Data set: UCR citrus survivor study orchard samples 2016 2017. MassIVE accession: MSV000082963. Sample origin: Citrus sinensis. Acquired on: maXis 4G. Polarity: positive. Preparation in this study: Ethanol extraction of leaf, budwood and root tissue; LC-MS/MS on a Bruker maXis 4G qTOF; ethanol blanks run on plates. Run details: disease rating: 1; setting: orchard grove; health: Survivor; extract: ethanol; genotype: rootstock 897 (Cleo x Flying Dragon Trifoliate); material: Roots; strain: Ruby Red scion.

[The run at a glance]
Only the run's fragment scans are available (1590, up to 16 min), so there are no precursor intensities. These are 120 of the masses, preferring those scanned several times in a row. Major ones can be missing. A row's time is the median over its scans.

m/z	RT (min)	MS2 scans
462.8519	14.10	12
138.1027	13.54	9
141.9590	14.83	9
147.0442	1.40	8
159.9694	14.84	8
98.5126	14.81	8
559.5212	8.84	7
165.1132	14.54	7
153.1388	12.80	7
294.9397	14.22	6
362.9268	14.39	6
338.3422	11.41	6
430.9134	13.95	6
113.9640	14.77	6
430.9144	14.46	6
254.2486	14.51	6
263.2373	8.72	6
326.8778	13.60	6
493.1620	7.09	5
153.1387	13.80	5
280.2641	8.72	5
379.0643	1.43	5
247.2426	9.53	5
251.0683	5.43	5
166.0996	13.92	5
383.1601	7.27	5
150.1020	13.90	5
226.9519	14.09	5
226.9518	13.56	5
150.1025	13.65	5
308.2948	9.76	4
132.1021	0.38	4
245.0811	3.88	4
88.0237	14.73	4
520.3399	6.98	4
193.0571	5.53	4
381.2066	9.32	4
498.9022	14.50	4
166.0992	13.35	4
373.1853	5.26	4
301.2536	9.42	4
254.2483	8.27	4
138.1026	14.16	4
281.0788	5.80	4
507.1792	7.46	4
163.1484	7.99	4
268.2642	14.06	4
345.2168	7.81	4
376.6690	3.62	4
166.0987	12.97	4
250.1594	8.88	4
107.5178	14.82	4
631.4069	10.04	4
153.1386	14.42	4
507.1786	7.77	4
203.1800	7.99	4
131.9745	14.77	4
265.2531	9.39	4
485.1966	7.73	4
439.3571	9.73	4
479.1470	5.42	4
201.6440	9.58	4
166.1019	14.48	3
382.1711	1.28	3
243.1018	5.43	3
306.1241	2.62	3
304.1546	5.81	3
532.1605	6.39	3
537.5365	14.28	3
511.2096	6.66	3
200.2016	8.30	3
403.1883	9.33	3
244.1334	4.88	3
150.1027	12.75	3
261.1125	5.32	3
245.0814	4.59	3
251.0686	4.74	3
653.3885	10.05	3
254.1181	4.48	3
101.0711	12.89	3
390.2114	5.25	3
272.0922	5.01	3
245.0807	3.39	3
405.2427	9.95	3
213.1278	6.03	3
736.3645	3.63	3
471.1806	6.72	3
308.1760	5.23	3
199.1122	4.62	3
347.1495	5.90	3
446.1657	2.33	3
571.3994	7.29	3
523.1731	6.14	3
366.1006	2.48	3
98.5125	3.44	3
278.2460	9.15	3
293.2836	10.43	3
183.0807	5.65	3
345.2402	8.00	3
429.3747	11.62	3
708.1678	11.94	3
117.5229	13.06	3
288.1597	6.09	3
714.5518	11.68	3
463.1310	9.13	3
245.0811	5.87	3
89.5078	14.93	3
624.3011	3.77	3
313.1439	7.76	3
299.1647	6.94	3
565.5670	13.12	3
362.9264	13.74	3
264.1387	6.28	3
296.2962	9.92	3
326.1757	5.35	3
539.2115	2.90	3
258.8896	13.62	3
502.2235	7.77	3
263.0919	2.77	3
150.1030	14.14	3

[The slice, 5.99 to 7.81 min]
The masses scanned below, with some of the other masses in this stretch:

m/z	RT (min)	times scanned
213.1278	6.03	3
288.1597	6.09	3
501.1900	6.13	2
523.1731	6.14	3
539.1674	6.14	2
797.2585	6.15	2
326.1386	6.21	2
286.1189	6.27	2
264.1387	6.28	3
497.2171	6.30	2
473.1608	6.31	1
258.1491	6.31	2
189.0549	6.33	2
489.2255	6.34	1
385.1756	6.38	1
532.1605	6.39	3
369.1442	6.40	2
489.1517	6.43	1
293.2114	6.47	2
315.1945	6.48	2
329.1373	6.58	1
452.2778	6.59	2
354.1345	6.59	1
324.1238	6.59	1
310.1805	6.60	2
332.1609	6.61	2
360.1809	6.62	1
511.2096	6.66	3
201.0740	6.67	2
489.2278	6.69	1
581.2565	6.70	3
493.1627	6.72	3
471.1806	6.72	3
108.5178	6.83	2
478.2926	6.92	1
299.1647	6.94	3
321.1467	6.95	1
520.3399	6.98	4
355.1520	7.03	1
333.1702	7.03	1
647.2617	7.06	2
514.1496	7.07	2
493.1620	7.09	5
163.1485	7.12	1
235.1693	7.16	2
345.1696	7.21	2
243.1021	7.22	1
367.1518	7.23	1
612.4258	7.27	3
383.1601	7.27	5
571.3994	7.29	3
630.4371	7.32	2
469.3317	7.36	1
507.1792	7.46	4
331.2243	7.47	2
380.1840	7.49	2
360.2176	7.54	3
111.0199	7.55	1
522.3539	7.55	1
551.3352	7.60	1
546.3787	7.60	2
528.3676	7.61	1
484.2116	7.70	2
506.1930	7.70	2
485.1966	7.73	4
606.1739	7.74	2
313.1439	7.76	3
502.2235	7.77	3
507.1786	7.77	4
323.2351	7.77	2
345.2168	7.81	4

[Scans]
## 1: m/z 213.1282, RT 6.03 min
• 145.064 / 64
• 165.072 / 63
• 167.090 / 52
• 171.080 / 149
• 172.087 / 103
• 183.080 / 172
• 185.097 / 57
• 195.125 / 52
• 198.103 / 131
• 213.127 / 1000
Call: Composition C15H17O+; not identified further.
Peak assignments: 145.064 C10H9O+ (C5H8 lost); 171.080 C12H11O+ (C3H6 lost); 183.080 C13H11O+ (C2H6 lost); 185.097 C13H13O+ (C2H4 lost); 213.127 precursor

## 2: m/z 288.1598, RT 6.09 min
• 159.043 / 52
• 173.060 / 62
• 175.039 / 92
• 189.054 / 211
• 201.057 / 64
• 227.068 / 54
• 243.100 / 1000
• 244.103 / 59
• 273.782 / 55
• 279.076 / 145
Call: Composition C17H22NO3+; not identified further.
Peak assignments: 159.043 C10H7O2+; 173.060 C11H9O2+; 175.039 C10H7O3+; 189.054 C11H9O3+ (C6H13N lost); 243.100 C15H15O3+ (C2H7N lost)

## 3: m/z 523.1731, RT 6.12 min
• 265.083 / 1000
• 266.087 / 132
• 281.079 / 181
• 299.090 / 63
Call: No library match. Formula candidates: C25H32O10P+ 0.19.

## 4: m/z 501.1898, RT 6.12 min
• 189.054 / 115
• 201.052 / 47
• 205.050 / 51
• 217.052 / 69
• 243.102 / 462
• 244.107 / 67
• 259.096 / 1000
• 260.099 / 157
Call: Ion formula probably C30H29O7+.
Peak assignments: 189.054 C11H9O3+; 205.050 C11H9O4+; 243.102 C15H15O3+; 259.096 C15H15O4+

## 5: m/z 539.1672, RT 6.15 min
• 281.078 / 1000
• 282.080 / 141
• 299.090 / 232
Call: Composition C30H28NaO8+; not identified further.

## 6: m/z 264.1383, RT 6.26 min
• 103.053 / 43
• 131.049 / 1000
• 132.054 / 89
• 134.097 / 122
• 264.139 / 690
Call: Likely formula C18H17NO ([M+H]+, ion C18H18NO+).
Peak assignments: 103.053 C8H7+; 131.049 C9H7O+; 134.097 C9H12N+; 264.139 precursor
Chance of each structure for C18H17NO [M+H]+: N-methyl-3-phenyl-N-[(Z)-2-phenylethenyl]prop-2-enamide, CN(C=Cc1ccccc1)C(=O)C=Cc1ccccc1, p=0.49; other, p=0.51

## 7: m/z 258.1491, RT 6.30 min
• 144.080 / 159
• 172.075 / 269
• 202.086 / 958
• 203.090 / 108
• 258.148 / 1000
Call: Likely formula C16H19NO2 ([M+H]+, ion C16H20NO2+). Class: Quinolines and derivatives.
Peak assignments: 144.080 C10H10N+; 172.075 C11H10NO+ (C5H10O lost); 202.086 C12H12NO2+ (C4H8 lost); 258.148 precursor
Chance of each structure for C16H19NO2 [M+H]+: 4-methoxy-1-methyl-3-(3-methylbut-2-enyl)quinolin-2-one, COc1c(CC=C(C)C)c(=O)n(C)c2ccccc12, p=0.31; other, p=0.69

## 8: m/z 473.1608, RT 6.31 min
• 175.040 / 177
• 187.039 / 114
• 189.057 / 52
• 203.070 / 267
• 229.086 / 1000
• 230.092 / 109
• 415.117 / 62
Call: Likely formula C28H24O7 ([M+H]+, ion C28H25O7+).
Peak assignments: 175.040 C10H7O3+; 187.039 C11H7O3+; 203.070 C12H11O3+; 229.086 C14H13O3+; 415.117 C25H19O6+ (C3H6O lost)

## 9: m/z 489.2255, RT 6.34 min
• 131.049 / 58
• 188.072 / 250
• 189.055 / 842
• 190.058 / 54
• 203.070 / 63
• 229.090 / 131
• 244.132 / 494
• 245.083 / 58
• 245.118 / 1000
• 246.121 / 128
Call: Composition C30H33O6+; not identified further.
Peak assignments: 131.049 C9H7O+; 189.055 C11H9O3+; 203.070 C12H11O3+; 245.118 C15H17O3+

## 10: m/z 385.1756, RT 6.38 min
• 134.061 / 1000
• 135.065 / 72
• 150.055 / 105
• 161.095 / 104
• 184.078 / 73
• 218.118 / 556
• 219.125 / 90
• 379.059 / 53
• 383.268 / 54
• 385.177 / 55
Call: Likely formula C21H24N2O5 ([M+H]+, ion C21H25N2O5+).
Peak assignments: 134.061 C8H8NO+; 150.055 C8H8NO2+; 161.095 C11H13O+; 218.118 C13H16NO2+; 385.177 precursor

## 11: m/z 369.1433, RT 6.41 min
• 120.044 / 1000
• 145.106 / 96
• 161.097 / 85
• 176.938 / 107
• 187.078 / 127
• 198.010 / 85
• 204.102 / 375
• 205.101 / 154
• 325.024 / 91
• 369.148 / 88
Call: Likely formula C20H20N2O5 ([M+H]+, ion C20H21N2O5+). A better scan would help confirm this.
Peak assignments: 120.044 C7H6NO+; 204.102 C12H14NO2+; 205.101 C16H13+; 369.148 precursor
Chance of each structure for C20H20N2O5 [M+H]+: CC(C)C(C(=O)Nc1ccc(C(=O)O)cc1)N1C(=O)COc2ccccc21, p=0.11; other, p=0.89

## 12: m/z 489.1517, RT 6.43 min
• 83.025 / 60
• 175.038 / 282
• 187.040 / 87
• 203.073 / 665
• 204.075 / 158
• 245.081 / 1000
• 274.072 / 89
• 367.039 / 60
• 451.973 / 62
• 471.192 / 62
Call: Composition C28H25O8+; not identified further. Class: Coumarins and derivatives. A better scan would help confirm this.
Peak assignments: 175.038 C10H7O3+; 187.040 C11H7O3+; 245.081 C14H13O4+

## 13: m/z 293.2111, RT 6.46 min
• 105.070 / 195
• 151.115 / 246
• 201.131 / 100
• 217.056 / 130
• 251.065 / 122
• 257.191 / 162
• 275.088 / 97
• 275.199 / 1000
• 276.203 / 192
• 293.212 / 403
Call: Composition C18H29O3+; not identified further.
Peak assignments: 105.070 C8H9+; 257.191 C18H25O+ (2 H2O lost); 275.199 C18H27O2+ (H2O lost); 293.212 precursor

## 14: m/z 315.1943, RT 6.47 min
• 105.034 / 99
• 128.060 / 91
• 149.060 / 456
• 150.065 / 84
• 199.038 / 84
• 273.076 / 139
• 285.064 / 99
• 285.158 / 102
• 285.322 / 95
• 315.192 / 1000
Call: Ion formula probably C20H27O3+. A better scan would help confirm this.

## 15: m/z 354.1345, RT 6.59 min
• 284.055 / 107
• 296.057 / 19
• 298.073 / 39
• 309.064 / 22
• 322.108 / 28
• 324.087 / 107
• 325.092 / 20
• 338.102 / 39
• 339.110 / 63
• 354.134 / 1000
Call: Composition C20H20NO5+; not identified further.
Peak assignments: 284.055 C15H10NO5+ (C5H10 lost); 296.057 C16H10NO5+ (C4H10 lost); 298.073 C16H12NO5+ (C4H8 lost); 322.108 C19H16NO4+ (CH4O lost); 324.087 C18H14NO5+ (C2H6 lost); 338.102 C19H16NO5+ (CH4 lost); 354.134 precursor

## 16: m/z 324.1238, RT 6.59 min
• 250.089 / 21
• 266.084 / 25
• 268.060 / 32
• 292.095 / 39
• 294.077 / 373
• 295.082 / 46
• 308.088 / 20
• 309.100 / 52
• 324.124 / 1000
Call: Composition C19H18NO4+; not identified further.
Peak assignments: 268.060 C15H10NO4+ (C4H8 lost); 292.095 C18H14NO3+ (CH4O lost); 294.077 C17H12NO4+ (C2H6 lost); 324.124 precursor

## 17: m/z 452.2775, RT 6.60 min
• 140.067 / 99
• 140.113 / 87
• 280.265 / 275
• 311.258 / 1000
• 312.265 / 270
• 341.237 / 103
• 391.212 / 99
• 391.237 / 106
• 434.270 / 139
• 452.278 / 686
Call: Fragments are those of a lysophosphatidylethanolamine. Mass fits LPE 16:1, C21H42NO7P, as [M+H]+.
Peak assignments: 280.265 C18H34NO+; 311.258 C19H35O3+; 434.270 C21H41NO6P+ (H2O lost); 452.278 precursor

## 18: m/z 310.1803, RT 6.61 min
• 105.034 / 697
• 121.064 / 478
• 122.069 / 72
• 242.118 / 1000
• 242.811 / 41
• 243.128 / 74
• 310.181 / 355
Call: Ion formula probably C20H24NO2+. A better scan would help confirm this.
Peak assignments: 105.034 C7H5O+; 121.064 C8H9O+; 242.118 C15H16NO2+ (C5H8 lost); 310.181 precursor

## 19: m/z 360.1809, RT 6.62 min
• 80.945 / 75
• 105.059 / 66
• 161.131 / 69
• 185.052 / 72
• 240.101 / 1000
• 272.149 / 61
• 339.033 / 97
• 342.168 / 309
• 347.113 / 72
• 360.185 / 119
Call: Likely formula C20H25NO5 ([M+H]+, ion C20H26NO5+). A better scan would help confirm this.
Peak assignments: 240.101 C15H14NO2+; 272.149 C13H22NO5+ (C7H4 lost); 342.168 C20H24NO4+ (H2O lost)

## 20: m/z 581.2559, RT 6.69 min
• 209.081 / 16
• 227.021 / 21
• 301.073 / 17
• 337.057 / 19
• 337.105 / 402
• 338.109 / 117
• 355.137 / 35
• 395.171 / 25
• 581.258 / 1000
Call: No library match. Formula candidates: C34H34FN4O4+ 0.24; C31H35F2N4O5+ 0.13.

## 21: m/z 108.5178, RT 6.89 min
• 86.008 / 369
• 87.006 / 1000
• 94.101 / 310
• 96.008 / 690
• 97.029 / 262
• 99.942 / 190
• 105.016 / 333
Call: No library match. Formula: undetermined.

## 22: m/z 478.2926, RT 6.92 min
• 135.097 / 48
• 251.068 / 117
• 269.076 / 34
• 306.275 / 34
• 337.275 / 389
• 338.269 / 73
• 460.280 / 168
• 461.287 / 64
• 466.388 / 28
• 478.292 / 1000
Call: Lipid: LPE 18:2 (C23H44NO7P, [M+H]+).
Peak assignments: 269.076 C9H18O7P+; 337.275 C21H37O3+; 338.269 C20H36NO3+; 460.280 C23H43NO6P+ (H2O lost); 478.292 precursor

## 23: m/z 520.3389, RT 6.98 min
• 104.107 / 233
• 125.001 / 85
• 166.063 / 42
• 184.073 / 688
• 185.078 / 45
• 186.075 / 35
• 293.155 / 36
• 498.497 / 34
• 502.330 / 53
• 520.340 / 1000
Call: lysophosphatidylcholine; LPC 18:2; C26H50NO7P; [M+H]+.
Peak assignments: 104.107 C5H14NO+; 125.001 C2H6O4P+; 166.063 C5H13NO3P+; 184.073 C5H15NO4P+; 502.330 C26H49NO6P+ (H2O lost); 520.340 precursor

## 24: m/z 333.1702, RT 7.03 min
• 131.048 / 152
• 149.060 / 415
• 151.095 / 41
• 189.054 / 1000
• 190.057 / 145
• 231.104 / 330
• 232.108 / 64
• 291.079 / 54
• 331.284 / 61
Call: Ion formula probably C19H25O5+. Another ion of the same compound would help confirm this.
Peak assignments: 131.048 C9H7O+; 149.060 C9H9O2+; 151.095 C6H15O4+; 189.054 C11H9O3+

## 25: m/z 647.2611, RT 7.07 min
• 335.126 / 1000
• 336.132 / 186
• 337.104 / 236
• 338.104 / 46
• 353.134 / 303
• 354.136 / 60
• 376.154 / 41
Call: Composition C38H40NaO8+; not identified further. Class: Coumarins and derivatives.

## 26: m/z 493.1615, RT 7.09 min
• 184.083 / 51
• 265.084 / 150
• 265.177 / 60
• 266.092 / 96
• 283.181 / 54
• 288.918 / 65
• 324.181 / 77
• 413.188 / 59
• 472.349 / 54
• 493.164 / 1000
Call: Ion formula probably C29H26NaO6+. A better scan would help confirm this.

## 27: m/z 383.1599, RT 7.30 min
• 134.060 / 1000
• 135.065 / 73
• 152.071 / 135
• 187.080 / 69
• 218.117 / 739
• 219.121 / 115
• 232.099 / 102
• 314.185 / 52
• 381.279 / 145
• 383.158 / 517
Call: Likely formula C21H22N2O5 ([M+H]+, ion C21H23N2O5+).
Peak assignments: 134.060 C8H8NO+; 152.071 C8H10NO2+; 218.117 C13H16NO2+; 383.158 precursor

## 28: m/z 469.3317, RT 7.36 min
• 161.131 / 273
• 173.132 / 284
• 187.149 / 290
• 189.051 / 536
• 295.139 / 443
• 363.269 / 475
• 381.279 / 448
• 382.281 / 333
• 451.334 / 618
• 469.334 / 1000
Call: Ion formula probably C30H45O4+. Much of the strong signal is not assigned to this ion.

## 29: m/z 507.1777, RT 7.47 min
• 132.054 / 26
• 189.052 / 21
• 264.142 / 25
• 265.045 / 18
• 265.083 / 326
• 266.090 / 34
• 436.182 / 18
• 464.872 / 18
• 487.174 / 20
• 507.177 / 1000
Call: Composition C30H28NaO6+; not identified further. Class: Coumarins and derivatives. Another ion of the same compound would help confirm this.
Peak assignments: 189.052 C9H10NaO3+; 265.045 C14H10NaO4+; 507.177 precursor

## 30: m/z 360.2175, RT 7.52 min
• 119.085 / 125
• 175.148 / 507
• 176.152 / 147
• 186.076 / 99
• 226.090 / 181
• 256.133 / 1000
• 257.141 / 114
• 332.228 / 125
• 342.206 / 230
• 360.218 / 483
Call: Ion formula probably C21H30NO4+.
Peak assignments: 119.085 C9H11+; 175.148 C13H19+; 186.076 C8H12NO4+; 256.133 C16H18NO2+; 342.206 C21H28NO3+ (H2O lost); 360.218 precursor

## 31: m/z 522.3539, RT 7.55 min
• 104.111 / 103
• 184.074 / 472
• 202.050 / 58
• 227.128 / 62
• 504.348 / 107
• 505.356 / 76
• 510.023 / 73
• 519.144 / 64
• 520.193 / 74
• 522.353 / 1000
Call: Composition C26H53NO7P+; not identified further.
Peak assignments: 227.128 C12H19O4+; 504.348 C26H51NO6P+ (H2O lost); 522.353 precursor

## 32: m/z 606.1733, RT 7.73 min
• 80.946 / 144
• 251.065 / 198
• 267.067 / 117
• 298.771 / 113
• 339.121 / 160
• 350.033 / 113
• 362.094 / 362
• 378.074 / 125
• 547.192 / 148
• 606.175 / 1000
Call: [M+Na]+ of C33H29NO9; a weak lead is Cn1c2c(OC3c4c(ccc5ccc(=O)oc45)OC(C)(C)C3O)c(O)ccc2c(=O)c2c(O)cc3c(c21)C=CC(C)(C)O3 or something close to it. A better scan would help confirm this.
Peak assignments: 267.067 C7H16NaO9+; 606.175 precursor
Chance of each structure for C33H29NO9 [M+Na]+: Cn1c2c(OC3c4c(ccc5ccc(=O)oc45)OC(C)(C)C3O)c(O)ccc2c(=O)c2c(O)cc3c(c21)C=CC(C)(C)O3, p=0.15; other, p=0.85

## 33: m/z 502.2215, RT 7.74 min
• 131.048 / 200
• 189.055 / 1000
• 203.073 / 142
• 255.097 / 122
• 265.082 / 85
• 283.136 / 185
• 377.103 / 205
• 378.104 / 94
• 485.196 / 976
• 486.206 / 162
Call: Likely formula C30H28O6 ([M+NH4]+, ion C30H32NO6+).
Peak assignments: 131.048 C9H7O+; 189.055 C11H9O3+; 377.103 C22H17O6+; 485.196 C30H29O6+ (NH3 lost)

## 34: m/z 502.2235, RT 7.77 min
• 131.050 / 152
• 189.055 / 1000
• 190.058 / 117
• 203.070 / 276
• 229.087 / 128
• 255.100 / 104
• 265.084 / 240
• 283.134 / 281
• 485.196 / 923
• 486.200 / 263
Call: Likely formula C30H28O6 ([M+NH4]+, ion C30H32NO6+). Class: Coumarins and derivatives.
Peak assignments: 131.050 C9H7O+; 189.055 C11H9O3+; 203.070 C12H11O3+; 229.087 C14H13O3+; 255.100 C16H15O3+; 265.084 C17H13O3+; 283.134 C18H19O3+; 485.196 C30H29O6+ (NH3 lost)

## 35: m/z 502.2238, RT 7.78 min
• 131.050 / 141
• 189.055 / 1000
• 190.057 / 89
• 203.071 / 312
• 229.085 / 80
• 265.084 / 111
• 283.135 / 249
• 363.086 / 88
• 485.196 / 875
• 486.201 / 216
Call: Composition C30H32NO6+; not identified further.
Peak assignments: 131.050 C9H7O+; 189.055 C11H9O3+; 203.071 C12H11O3+; 229.085 C14H13O3+; 265.084 C17H13O3+; 363.086 C21H15O6+; 485.196 C30H29O6+ (NH3 lost)

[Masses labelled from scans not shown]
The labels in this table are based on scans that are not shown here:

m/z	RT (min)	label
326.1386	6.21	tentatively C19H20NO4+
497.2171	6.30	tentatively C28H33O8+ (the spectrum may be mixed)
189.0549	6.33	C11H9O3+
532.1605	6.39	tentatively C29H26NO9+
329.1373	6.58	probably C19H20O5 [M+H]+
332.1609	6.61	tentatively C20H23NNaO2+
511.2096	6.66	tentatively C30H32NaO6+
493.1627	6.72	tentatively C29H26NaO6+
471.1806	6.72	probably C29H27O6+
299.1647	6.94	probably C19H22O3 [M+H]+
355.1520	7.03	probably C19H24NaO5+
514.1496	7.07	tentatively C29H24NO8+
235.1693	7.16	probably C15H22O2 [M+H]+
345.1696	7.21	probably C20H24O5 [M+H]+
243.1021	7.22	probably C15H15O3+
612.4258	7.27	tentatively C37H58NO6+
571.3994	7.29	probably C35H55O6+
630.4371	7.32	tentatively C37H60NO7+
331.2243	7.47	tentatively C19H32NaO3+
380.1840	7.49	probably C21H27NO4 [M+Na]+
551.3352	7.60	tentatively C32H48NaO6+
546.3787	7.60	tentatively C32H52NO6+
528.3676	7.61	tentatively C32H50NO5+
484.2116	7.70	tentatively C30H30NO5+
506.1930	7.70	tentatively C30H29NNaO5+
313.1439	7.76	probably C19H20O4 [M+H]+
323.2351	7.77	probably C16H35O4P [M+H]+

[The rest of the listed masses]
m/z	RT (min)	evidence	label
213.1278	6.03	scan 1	C15H17O+
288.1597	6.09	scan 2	C17H22NO3+
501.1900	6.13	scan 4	tentatively C30H29O7+
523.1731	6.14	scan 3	unassigned
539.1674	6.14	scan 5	C30H28NaO8+
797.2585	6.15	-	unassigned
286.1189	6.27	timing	probably [M+Na]+ of the molecule that gives 264.1387 (C18H17NO)
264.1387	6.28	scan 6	probably C18H17NO [M+H]+
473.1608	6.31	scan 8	probably C28H24O7 [M+H]+
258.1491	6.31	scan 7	probably C16H19NO2 [M+H]+
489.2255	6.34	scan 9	C30H33O6+
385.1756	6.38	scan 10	probably C21H24N2O5 [M+H]+
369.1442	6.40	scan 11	probably C20H20N2O5 [M+H]+
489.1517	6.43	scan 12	probably C28H25O8+
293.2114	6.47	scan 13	C18H29O3+
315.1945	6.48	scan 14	tentatively C20H27O3+
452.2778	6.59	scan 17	LPE 16:1, C21H42NO7P [M+H]+
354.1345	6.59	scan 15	C20H20NO5+
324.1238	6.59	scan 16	C19H18NO4+
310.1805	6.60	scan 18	tentatively C20H24NO2+
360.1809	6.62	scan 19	probably C20H25NO5 [M+H]+
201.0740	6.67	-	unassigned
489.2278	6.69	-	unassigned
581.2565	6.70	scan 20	unassigned
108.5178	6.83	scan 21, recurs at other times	unassigned (perhaps background, or a peak's tail)
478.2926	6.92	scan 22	LPE 18:2, C23H44NO7P [M+H]+
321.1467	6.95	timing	probably [M+Na]+ of the molecule that gives 299.1647 (C19H22O3)
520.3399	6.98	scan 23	LPC 18:2, C26H50NO7P [M+H]+
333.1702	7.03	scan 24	tentatively C19H25O5+
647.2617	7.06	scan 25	C38H40NaO8+
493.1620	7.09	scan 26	tentatively C29H26NaO6+
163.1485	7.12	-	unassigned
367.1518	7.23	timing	probably [M+Na]+ of the molecule that gives 345.1696 (C20H24O5)
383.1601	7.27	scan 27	probably C21H22N2O5 [M+H]+
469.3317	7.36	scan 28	tentatively C30H45O4+ (the spectrum may be mixed)
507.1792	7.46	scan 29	probably C30H28NaO6+
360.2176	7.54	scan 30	tentatively C21H30NO4+
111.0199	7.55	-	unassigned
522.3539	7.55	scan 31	C26H53NO7P+
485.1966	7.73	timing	probably [M+H]+ of the molecule that gives 502.2235 (C30H28O6)
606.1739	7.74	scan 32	tentatively Cn1c2c(OC3c4c(ccc5ccc(=O)oc45)OC(C)(C)C3O)c(O)ccc2c(=O)c2c(O)cc3c(c21)C=CC(C)(C)O3 or an isomer, C33H29NO9 [M+Na]+
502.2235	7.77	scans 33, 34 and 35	probably C30H28O6 [M+NH4]+
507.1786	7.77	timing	probably [M+Na]+ of the molecule that gives 502.2235 (C30H28O6)
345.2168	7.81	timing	probably [M+Na]+ of the molecule that gives 323.2351 (C16H35O4P)

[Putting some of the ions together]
- At 6.28 min, 2 masses probably come from one molecule, C18H17NO: 264.1387 [M+H]+ and 286.1189 [M+Na]+.
- At 6.94 min, 2 masses probably come from one molecule, C19H22O3: 299.1647 [M+H]+ and 321.1467 [M+Na]+.
- At 7.21 min, 2 masses probably come from one molecule, C20H24O5: 345.1696 [M+H]+ and 367.1518 [M+Na]+.
- At 7.77 min, 3 masses probably come from one molecule, C30H28O6: 502.2235 [M+NH4]+, 485.1966 [M+H]+ and 507.1786 [M+Na]+.
- At 7.77 min, 2 masses probably come from one molecule, C16H35O4P: 323.2351 [M+H]+ and 345.2168 [M+Na]+.